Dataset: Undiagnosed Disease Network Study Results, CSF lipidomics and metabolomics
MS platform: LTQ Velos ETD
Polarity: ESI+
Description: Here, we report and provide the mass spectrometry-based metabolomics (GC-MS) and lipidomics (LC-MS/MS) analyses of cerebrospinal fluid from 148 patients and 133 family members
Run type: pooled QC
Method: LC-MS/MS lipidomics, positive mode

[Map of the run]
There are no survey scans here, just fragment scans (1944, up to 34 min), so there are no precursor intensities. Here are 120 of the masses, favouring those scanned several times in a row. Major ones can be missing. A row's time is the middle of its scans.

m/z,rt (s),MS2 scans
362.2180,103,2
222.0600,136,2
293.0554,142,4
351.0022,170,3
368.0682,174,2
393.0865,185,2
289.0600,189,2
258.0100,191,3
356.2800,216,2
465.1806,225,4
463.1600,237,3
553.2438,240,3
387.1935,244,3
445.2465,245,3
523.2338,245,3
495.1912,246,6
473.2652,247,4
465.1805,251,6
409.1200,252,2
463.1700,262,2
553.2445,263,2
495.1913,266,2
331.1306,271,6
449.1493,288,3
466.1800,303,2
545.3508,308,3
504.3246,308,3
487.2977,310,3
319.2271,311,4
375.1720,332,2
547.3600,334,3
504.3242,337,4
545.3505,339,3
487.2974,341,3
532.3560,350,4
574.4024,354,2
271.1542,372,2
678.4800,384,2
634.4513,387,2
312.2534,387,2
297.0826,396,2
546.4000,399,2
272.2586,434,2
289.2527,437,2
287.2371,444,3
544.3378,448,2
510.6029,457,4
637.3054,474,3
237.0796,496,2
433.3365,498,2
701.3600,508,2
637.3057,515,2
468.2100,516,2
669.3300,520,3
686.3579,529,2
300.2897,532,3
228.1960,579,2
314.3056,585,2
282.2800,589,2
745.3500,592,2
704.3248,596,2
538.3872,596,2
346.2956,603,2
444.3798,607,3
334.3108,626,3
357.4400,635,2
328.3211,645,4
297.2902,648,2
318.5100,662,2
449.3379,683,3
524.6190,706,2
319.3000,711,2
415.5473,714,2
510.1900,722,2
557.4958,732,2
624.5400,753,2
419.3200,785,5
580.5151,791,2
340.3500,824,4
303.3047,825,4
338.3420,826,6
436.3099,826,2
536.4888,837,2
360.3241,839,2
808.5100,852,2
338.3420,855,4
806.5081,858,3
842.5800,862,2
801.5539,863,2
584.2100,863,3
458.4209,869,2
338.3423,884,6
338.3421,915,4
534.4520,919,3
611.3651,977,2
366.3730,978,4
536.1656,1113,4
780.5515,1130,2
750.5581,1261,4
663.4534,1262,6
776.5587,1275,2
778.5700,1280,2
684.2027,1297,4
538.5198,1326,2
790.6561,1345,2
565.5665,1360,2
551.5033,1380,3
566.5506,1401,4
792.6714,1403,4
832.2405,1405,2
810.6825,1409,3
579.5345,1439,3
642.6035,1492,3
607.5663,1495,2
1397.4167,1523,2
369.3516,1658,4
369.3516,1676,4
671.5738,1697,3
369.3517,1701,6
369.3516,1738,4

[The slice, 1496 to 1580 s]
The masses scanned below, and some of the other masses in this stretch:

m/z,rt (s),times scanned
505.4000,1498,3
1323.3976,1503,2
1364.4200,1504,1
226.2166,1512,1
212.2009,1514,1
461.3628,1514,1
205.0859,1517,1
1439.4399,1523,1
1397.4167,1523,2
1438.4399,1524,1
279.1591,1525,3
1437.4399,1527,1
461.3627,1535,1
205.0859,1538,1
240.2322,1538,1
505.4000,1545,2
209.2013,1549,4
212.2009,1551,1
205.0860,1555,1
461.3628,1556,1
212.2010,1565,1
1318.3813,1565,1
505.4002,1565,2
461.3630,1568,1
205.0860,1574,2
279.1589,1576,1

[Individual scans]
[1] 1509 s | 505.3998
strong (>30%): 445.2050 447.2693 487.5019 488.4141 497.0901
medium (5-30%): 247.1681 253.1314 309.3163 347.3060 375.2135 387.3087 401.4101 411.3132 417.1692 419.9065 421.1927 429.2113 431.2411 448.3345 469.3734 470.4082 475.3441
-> Tentative composition C30H53N2O4+. This scan alone may not settle the call. Some main peaks are unassigned, so the spectrum may be mixed.

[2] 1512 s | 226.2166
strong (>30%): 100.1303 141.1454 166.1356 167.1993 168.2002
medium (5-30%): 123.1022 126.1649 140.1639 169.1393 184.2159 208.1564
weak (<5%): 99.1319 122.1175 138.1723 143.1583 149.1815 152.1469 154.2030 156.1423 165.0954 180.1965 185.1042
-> Tentative composition C14H28NO+. This scan alone may not settle the call.

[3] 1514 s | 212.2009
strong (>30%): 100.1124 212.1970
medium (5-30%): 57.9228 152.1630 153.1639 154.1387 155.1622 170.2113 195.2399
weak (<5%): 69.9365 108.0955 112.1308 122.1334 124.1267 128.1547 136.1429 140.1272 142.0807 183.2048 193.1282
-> By mass alone: 153.1639 C11H21+, 100.1124 C6H14N+. No formula scored well. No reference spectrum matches.

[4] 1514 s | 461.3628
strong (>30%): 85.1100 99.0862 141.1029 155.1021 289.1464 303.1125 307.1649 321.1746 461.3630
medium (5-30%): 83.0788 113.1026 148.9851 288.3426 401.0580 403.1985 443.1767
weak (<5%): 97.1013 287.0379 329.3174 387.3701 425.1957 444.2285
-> Ion formula C29H49O4+; adduct and structure open. This scan alone may not settle the call. Some main peaks are unassigned, so the spectrum may be mixed.

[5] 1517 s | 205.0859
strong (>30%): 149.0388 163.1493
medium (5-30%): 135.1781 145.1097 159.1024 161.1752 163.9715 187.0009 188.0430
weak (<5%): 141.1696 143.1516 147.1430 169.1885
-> Ion formula C12H13O3+; adduct and structure open.

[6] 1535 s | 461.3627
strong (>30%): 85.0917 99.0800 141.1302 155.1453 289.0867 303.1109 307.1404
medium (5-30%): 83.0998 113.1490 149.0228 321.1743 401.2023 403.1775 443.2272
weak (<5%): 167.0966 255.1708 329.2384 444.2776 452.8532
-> Ion formula C29H49O4+; adduct and structure open. This scan alone may not settle the call. Some main peaks are unassigned, so the spectrum may be mixed.

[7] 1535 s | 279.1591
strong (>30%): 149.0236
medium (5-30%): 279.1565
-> Likely formula C16H22O4 ([M+H]+, ion C16H23O4+). Likely class: Benzene and substituted derivatives.
Assigned peaks:
- m/z 279.1565 C16H23O4+ (precursor)
- m/z 149.0236 C8H5O3+

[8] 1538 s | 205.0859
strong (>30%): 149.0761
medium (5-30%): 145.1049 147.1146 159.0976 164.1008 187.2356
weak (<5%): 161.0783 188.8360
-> Tentative composition C12H13O3+. This scan alone may not settle the call. Some main peaks are unassigned, so the spectrum may be mixed.

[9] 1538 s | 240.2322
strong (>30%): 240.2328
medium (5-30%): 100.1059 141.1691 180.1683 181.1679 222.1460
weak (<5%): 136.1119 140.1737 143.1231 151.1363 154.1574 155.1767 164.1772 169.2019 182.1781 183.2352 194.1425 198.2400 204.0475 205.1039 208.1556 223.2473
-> Tentative composition C15H30NO+. This scan alone may not settle the call.

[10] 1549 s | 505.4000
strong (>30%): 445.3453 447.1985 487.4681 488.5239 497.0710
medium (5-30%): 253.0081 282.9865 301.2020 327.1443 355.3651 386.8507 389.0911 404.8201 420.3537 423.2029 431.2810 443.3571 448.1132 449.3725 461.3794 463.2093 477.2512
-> Tentative composition C30H53N2O4+. This scan alone may not settle the call.

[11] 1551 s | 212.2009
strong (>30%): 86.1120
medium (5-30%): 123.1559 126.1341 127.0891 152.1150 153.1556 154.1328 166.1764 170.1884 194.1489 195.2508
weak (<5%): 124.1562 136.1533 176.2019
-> Tentative composition C13H26NO+.

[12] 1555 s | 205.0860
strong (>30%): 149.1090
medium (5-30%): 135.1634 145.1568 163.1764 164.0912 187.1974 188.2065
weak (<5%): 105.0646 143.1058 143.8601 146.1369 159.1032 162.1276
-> Ion formula C12H13O3+; adduct and structure open. This scan alone may not settle the call. Some main peaks are unassigned, so the spectrum may be mixed.

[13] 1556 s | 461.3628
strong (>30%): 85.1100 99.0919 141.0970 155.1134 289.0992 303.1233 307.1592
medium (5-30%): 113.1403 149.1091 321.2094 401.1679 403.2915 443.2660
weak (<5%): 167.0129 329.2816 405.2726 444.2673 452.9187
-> Ion formula C29H49O4+; adduct and structure open. This scan alone may not settle the call. Some main peaks are unassigned, so the spectrum may be mixed.

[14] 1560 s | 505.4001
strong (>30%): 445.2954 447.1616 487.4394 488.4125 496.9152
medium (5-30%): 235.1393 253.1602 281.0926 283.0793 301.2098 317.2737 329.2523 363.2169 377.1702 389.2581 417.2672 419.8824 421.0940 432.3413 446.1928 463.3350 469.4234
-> Tentative composition C30H53N2O4+. This scan alone may not settle the call.

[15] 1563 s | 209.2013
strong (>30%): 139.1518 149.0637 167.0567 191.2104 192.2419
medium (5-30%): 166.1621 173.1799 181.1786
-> Ion formula C13H25N2+; adduct and structure open. This scan alone may not settle the call.

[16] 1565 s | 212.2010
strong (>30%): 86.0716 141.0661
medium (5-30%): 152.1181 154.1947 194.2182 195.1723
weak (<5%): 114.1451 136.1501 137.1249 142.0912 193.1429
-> No formula scored well. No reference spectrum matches.

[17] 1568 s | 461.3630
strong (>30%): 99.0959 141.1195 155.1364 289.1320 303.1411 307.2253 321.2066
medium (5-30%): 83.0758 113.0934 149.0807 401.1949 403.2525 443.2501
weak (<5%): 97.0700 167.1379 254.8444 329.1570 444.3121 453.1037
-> Tentative composition C29H49O4+. Another ion of the same compound would help confirm this. Some main peaks are unassigned, so the spectrum may be mixed.

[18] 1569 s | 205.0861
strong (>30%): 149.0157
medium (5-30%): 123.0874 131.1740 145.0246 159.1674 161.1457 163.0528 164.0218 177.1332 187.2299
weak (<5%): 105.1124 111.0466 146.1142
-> Tentative composition C12H13O3+. This scan alone may not settle the call. Some main peaks are unassigned, so the spectrum may be mixed.

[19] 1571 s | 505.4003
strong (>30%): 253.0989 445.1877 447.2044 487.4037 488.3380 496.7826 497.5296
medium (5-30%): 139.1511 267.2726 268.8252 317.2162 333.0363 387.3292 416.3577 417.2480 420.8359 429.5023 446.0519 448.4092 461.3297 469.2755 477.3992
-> Tentative composition C30H53N2O4+. This scan alone may not settle the call.

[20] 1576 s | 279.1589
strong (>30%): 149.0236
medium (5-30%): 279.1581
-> Likely formula C16H22O4 ([M+H]+, ion C16H23O4+). Likely class: Benzene and substituted derivatives.
Possible structures for C16H22O4 [M+H]+ (probability):
- 30% Dibutyl phthalate, CCCCOC(=O)c1ccccc1C(=O)OCCCC
- 6% Octyl hydrogen phthalate, CCCCCCCCOC(=O)c1ccccc1C(=O)O
- 5% Diisobutyl phthalate, CC(C)COC(=O)c1ccccc1C(=O)OCC(C)C
- 59% something else
Assigned peaks:
- m/z 279.1581 C16H23O4+ (precursor)
- m/z 149.0236 C8H5O3+

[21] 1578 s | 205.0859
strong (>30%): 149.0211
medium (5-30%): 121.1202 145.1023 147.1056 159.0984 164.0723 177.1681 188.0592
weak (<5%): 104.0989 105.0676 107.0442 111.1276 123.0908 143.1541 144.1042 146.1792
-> Tentative composition C12H13O3+. This scan alone may not settle the call. Some main peaks are unassigned, so the spectrum may be mixed.

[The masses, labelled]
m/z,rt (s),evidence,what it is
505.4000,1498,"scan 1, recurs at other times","tentatively C30H53N2O4+ (the spectrum may be mixed) (perhaps background, or a peak's tail)"
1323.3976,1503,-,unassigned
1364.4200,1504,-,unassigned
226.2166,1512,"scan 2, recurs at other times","tentatively C14H28NO+ (perhaps background, or a peak's tail)"
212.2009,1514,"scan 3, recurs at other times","unassigned (perhaps background, or a peak's tail)"
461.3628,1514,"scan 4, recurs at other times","probably C29H49O4+ (the spectrum may be mixed) (perhaps background, or a peak's tail)"
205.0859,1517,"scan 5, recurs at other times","probably C12H13O3+ (perhaps background, or a peak's tail)"
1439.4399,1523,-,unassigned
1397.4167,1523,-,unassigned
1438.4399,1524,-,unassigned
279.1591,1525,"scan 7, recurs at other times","probably C16H22O4 [M+H]+ (perhaps background, or a peak's tail)"
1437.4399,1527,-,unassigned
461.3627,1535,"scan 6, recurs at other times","probably C29H49O4+ (the spectrum may be mixed) (perhaps background, or a peak's tail)"
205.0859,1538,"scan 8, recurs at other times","tentatively C12H13O3+ (the spectrum may be mixed) (perhaps background, or a peak's tail)"
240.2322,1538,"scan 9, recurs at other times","tentatively C15H30NO+ (perhaps background, or a peak's tail)"
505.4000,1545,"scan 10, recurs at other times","tentatively C30H53N2O4+ (perhaps background, or a peak's tail)"
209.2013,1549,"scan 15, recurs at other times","probably C13H25N2+ (perhaps background, or a peak's tail)"
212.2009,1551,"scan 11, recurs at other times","tentatively C13H26NO+ (perhaps background, or a peak's tail)"
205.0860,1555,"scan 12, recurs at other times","probably C12H13O3+ (the spectrum may be mixed) (perhaps background, or a peak's tail)"
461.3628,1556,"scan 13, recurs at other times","probably C29H49O4+ (the spectrum may be mixed) (perhaps background, or a peak's tail)"
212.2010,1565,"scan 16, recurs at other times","unassigned (perhaps background, or a peak's tail)"
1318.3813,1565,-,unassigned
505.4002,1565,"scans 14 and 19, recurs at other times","tentatively C30H53N2O4+ (perhaps background, or a peak's tail)"
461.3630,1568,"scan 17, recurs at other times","tentatively C29H49O4+ (the spectrum may be mixed) (perhaps background, or a peak's tail)"
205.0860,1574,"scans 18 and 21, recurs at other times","tentatively C12H13O3+ (the spectrum may be mixed) (perhaps background, or a peak's tail)"
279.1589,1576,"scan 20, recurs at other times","probably C16H22O4 [M+H]+ (perhaps background, or a peak's tail)"